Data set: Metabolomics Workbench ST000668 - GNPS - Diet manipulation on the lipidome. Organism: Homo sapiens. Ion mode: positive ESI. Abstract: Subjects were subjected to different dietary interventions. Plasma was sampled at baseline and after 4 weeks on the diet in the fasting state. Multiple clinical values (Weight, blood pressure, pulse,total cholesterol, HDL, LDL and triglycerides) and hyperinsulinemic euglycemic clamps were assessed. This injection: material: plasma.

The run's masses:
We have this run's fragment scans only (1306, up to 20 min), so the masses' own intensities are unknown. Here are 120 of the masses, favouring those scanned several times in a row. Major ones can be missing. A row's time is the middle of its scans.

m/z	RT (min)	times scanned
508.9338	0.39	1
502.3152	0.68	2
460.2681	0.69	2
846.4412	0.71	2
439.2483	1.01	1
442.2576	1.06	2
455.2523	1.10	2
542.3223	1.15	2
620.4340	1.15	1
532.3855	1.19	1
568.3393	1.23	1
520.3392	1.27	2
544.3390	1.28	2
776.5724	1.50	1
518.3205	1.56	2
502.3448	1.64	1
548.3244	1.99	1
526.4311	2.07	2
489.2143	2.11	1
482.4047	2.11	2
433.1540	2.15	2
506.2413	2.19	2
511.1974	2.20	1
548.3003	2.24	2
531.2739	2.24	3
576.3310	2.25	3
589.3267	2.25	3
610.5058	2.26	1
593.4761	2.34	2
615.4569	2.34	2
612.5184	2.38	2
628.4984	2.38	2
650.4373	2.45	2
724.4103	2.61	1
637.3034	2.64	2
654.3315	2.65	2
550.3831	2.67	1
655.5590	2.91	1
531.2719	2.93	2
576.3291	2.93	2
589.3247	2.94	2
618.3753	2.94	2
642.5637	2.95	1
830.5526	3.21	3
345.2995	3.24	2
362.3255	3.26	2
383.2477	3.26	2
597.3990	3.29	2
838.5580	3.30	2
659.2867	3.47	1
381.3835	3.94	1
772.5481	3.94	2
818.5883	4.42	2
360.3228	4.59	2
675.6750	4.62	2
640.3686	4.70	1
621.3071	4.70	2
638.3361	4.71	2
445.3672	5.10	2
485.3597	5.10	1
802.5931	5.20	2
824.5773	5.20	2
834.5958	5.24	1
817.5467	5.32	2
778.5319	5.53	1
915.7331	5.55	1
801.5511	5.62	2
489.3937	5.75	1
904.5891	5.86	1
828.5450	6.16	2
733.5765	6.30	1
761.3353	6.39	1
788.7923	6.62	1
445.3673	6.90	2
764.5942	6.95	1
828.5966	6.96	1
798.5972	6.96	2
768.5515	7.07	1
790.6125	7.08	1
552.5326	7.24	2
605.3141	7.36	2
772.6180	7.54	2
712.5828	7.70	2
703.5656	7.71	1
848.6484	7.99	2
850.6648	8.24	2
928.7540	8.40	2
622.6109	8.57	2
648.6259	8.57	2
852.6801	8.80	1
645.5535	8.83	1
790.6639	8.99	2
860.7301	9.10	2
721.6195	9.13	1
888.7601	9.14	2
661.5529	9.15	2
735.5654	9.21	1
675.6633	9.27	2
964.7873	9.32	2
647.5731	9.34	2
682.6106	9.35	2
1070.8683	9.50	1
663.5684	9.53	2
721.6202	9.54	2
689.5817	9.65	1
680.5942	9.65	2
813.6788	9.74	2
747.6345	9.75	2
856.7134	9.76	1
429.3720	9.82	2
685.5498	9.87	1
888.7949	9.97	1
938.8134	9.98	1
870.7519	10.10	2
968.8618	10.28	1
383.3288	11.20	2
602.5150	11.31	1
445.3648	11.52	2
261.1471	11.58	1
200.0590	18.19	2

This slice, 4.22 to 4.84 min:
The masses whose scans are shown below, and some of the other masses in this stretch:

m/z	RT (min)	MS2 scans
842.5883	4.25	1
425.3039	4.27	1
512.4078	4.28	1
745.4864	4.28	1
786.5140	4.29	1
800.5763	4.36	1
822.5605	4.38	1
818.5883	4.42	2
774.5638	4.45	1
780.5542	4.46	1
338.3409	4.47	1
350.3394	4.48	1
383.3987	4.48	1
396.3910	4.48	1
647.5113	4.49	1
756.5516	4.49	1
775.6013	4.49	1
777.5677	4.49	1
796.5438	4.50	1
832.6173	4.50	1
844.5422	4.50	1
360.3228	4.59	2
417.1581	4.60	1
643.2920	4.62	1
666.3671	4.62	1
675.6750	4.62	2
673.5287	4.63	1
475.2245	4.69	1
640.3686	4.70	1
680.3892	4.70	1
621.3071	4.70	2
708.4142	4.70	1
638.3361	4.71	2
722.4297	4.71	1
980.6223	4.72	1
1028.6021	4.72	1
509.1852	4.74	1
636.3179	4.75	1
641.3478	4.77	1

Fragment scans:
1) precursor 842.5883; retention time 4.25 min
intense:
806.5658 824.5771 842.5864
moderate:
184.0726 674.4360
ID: Best ion formula, uncertain: C46H85NO10P+. Another ion of the same compound would help confirm this. Estimated probability 0.60.
Fragment ions: 184.0726: C5H15NO4P+ | 674.4360: C35H65NO9P+ | 806.5658: C46H81NO8P+ (2 H2O lost) | 824.5771: C46H83NO9P+ (H2O lost) | 842.5864: C46H85NO10P+ (precursor)

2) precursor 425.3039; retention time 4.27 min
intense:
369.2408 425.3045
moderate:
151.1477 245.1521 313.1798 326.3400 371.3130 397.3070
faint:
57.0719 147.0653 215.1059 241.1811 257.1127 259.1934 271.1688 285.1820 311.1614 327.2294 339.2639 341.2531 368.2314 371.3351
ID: Best ion formula, uncertain: C28H41O3+. Estimated probability 0.87.
Fragment ions: 151.1477: C11H19+ | 215.1059: C14H15O2+ | 245.1521: C16H21O2+ | 271.1688: C18H23O2+ | 311.1614: C20H23O3+ | 313.1798: C20H25O3+ | 327.2294: C22H31O2+ (C6H10O lost) | 368.2314: C24H32O3+• | 369.2408: C24H33O3+ (C4H8 lost) | 397.3070: C27H41O2+ (CO lost) | 425.3045: C28H41O3+ (precursor)

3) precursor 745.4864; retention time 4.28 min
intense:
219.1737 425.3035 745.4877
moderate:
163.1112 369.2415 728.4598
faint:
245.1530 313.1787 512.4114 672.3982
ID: Tentatively CC(C)(C)c1cc(Cn2c(=O)n(Cc3cc(C(C)(C)C)c(O)c(C(C)(C)C)c3)c(=O)n(Cc3cc(C(C)(C)C)c(O)c(C(C)(C)C)c3)c2=O)ccc1O (C44H61N3O6, [M+NH4]+). Estimated probability 0.63. Likely class: Benzene and substituted derivatives.
Fragment ions: 163.1112: C11H15O+ | 219.1737: C15H23O+ | 369.2415: C24H33O3+ | 425.3035: C28H41O3+ | 728.4598: C44H62N3O6+ (NH3 lost) | 745.4877: C44H65N4O6+ (precursor)
Chance of each structure for C44H61N3O6 [M+NH4]+: 0.63 CC(C)(C)c1cc(Cn2c(=O)n(Cc3cc(C(C)(C)C)c(O)c(C(C)(C)C)c3)c(=O)n(Cc3cc(C(C)(C)C)c(O)c(C(C)(C)C)c3)c2=O)ccc1O | 0.37 not listed

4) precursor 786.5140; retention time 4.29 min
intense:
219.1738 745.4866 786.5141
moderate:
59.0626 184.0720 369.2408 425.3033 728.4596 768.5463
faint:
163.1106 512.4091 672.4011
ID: Best ion formula, uncertain: C46H68N5O6+. Another ion of the same compound would help confirm this. Estimated probability 0.81.
Fragment ions: 219.1738: C15H23O+ | 369.2408: C24H33O3+ | 425.3033: C28H41O3+ | 728.4596: C44H62N3O6+ (C2H6N2 lost) | 745.4866: C44H65N4O6+ (C2H3N lost) | 786.5141: C46H68N5O6+ (precursor)

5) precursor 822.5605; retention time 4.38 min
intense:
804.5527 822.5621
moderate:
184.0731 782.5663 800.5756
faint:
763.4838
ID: Probably PC 38:6;O, C46H80NO9P, as [M+H]+. Estimated probability 0.82.
Fragment ions: 184.0731: C5H15NO4P+ | 804.5527: C46H79NO8P+ (H2O lost) | 822.5621: C46H81NO9P+ (precursor)

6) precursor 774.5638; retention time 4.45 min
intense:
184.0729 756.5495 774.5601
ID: Probably PC 34:2;O, C42H80NO9P, as [M+H]+. Estimated probability 0.75.
Fragment ions: 184.0729: C5H15NO4P+ | 756.5495: C42H79NO8P+ (H2O lost) | 774.5601: C42H81NO9P+ (precursor)

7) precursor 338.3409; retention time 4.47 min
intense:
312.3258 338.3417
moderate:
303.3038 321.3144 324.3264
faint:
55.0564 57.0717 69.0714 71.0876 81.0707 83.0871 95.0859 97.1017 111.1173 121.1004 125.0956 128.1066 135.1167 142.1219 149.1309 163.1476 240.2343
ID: Likely formula C22H43NO ([M+H]+, ion C22H44NO+). Estimated probability 0.76.
Fragment ions: 81.0707: C6H9+ | 95.0859: C7H11+ | 97.1017: C7H13+ | 111.1173: C8H15+ | 121.1004: C9H13+ | 125.0956: C8H13O+ | 128.1066: C7H14NO+ | 135.1167: C10H15+ | 142.1219: C8H16NO+ | 163.1476: C12H19+ | 303.3038: C22H39+ (H2O + NH3 lost) | 312.3258: C20H42NO+ (C2H2 lost) | 321.3144: C22H41O+ (NH3 lost) | 324.3264: C21H42NO+ (CH2 lost) | 338.3417: C22H44NO+ (precursor)

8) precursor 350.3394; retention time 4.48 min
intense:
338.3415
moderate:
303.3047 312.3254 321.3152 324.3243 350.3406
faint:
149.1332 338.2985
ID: Best ion formula, uncertain: C23H44NO+. Estimated probability 0.64.
Fragment ions: 303.3047: C22H39+ (CH5NO lost) | 312.3254: C20H42NO+ (C3H2 lost) | 321.3152: C22H41O+ (CH3N lost) | 324.3243: C21H42NO+ (C2H2 lost) | 350.3406: C23H44NO+ (precursor)

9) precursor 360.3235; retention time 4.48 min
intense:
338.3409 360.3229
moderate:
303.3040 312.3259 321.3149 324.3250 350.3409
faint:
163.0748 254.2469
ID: Best ion formula, uncertain: C22H43NNaO+.

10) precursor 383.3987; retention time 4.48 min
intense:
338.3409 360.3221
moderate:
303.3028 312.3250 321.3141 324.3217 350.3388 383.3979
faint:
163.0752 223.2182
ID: Ion formula C24H51N2O+; adduct and structure open. A better scan would help confirm this. Much of the strong signal is not assigned to this ion.

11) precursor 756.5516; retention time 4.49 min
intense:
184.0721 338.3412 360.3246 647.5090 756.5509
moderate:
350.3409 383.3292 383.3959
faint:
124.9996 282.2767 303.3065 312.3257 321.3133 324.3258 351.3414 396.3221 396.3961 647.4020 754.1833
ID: [M+H]+ of PC 34:3, C42H78NO8P (rule-based lipid annotation).
Fragment ions: 184.0721: C5H15NO4P+ | 312.3257: C20H42NO+ | 321.3133: C22H41O+ | 324.3258: C21H42NO+ | 338.3412: C22H44NO+ | 350.3409: C23H44NO+ | 360.3246: C24H42NO+ | 383.3292: C27H43O+ | 396.3221: C20H47NO4P+ | 756.5509: C42H79NO8P+ (precursor)

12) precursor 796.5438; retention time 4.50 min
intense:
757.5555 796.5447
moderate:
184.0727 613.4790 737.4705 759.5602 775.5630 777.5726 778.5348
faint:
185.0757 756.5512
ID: Elutes with scan 6, and the two masses fit one molecule, C42H80NO9P, as [M+H]+ there and [M+Na]+ here. Tentatively the lipid PC 34:2;O (C42H80NO9P, [M+Na]+). Estimated probability 0.64.
Fragment ions: 737.4705: C39H71NaO9P+ (C3H9N lost) | 778.5348: C42H78NNaO8P+ (H2O lost) | 796.5447: C42H80NNaO9P+ (precursor)

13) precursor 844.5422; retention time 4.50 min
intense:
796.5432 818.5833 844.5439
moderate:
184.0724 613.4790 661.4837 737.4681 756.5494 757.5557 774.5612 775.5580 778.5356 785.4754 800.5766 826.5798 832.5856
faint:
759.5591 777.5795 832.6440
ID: Best ion formula, uncertain: C46H80NNaO9P+. Another ion of the same compound would help confirm this.

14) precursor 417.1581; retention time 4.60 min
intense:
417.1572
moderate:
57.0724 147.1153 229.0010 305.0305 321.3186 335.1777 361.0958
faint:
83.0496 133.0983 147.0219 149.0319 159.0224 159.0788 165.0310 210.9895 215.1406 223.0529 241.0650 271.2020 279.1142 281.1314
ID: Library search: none. No formula scored well. Precursor loses C4H8 to 361.0958. Small ions: 83.0496 C5H7O+.

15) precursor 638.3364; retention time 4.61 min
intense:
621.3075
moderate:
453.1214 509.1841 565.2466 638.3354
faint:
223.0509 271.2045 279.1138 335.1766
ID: Best ion formula, uncertain: C33H54NO7P2+. Estimated probability 0.59.
Fragment ions: 453.1214: C21H27O7P2+ | 509.1841: C25H35O7P2+ | 565.2466: C29H43O7P2+ (C4H11N lost) | 621.3075: C33H51O7P2+ (NH3 lost) | 638.3354: C33H54NO7P2+ (precursor)
Chance of each structure for C33H50O7P2 [M+NH4]+: 0.39 CC(C)(C)c1ccc(OP2OCC3(CO2)COP(=O)(Oc2ccc(C(C)(C)C)cc2C(C)(C)C)OC3)c(C(C)(C)C)c1 | 0.61 not listed

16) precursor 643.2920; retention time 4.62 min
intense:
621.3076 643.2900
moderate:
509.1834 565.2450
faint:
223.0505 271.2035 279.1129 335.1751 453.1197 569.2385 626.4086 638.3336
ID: Likely formula C33H50O7P2 ([M+Na]+, ion C33H50NaO7P2+).

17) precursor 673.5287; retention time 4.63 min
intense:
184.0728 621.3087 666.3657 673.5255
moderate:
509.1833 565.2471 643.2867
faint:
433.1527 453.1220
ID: [M+H]+ of SM 32:2;O2, C37H73N2O6P (rule-based lipid annotation).
Fragment ions: 184.0728: C5H15NO4P+ | 673.5255: C37H74N2O6P+ (precursor)

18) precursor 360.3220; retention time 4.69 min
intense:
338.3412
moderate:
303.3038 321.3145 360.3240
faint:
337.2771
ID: Best ion formula, uncertain: C22H43NNaO+. Much of the strong signal is not assigned to this ion.

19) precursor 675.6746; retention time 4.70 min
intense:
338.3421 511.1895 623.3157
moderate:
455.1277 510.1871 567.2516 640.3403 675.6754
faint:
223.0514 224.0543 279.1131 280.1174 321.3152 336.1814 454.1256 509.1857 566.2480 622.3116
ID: Ion formula C44H87N2O2+; adduct and structure open. A better scan would help confirm this. Much of the strong signal is not assigned to this ion.

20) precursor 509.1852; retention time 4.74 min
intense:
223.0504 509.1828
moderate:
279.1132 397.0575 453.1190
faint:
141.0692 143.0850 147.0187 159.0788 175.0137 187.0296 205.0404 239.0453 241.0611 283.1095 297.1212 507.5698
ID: Likely metal adduct ion. Estimated probability 0.66.

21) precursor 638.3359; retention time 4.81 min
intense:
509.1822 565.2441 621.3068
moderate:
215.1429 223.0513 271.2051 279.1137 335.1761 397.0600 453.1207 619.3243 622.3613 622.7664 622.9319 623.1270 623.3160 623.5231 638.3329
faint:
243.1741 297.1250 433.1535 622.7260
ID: Best ion formula, uncertain: C33H54NO7P2+. Estimated probability 0.59.
Fragment ions: 215.1429: C15H19O+ | 223.0513: C11H12O3P+ | 271.2051: C19H27O+ | 279.1137: C15H20O3P+ | 397.0600: C17H19O7P2+ | 433.1535: C19H31O7P2+ | 453.1207: C21H27O7P2+ | 509.1822: C25H35O7P2+ | 565.2441: C29H43O7P2+ (C4H11N lost) | 621.3068: C33H51O7P2+ (NH3 lost) | 638.3329: C33H54NO7P2+ (precursor)
Chance of each structure for C33H50O7P2 [M+NH4]+: 0.39 CC(C)(C)c1ccc(OP2OCC3(CO2)COP(=O)(Oc2ccc(C(C)(C)C)cc2C(C)(C)C)OC3)c(C(C)(C)C)c1 | 0.61 not listed

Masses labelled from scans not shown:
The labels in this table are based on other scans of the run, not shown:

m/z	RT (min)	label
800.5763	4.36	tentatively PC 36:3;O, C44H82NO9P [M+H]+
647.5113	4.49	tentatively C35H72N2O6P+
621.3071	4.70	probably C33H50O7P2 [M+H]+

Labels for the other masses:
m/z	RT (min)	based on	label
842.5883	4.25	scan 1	tentatively C46H85NO10P+
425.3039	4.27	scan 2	tentatively C28H41O3+
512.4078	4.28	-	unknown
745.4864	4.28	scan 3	tentatively CC(C)(C)c1cc(Cn2c(=O)n(Cc3cc(C(C)(C)C)c(O)c(C(C)(C)C)c3)c(=O)n(Cc3cc(C(C)(C)C)c(O)c(C(C)(C)C)c3)c2=O)ccc1O, C44H61N3O6 [M+NH4]+, usually a lab contaminant
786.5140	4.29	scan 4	tentatively C46H68N5O6+
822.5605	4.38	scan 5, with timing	likely PC 38:6;O, C46H80NO9P [M+H]+, though it may just be [M+Na]+ of the molecule that gives 800.5763 (tentatively PC 36:3;O)
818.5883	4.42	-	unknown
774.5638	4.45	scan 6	likely PC 34:2;O, C42H80NO9P [M+H]+
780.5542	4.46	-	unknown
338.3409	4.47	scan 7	probably C22H43NO [M+H]+
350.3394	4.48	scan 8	tentatively C23H44NO+
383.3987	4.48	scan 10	probably C24H51N2O+ (the spectrum may be mixed)
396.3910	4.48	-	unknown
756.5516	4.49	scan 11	PC 34:3, C42H78NO8P [M+H]+
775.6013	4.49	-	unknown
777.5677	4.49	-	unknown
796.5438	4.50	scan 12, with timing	probably [M+Na]+ of the molecule that gives 774.5638 (likely PC 34:2;O)
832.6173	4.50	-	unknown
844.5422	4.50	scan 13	tentatively C46H80NNaO9P+
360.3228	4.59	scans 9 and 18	tentatively C22H43NNaO+
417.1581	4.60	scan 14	unknown
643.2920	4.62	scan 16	probably C33H50O7P2 [M+Na]+
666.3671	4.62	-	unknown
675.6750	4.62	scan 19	probably C44H87N2O2+ (the spectrum may be mixed)
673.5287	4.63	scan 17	SM 32:2;O2, C37H73N2O6P [M+H]+
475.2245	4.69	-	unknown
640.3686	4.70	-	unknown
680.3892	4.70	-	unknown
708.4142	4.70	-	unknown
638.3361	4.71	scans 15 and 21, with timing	probably [M+NH4]+ of the molecule that gives 621.3071 (C33H50O7P2)
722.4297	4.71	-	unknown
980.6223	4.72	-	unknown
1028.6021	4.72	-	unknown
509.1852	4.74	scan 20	probably a metal adduct ion
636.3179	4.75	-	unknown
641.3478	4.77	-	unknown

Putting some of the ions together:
- At 4.45 min, 2 masses probably come from one molecule, likely PC 34:2;O (C42H80NO9P): 774.5638 [M+H]+ and 796.5438 [M+Na]+.
- At 4.70 min, 2 masses probably come from one molecule, C33H50O7P2: 621.3071 [M+H]+ and 638.3361 [M+NH4]+.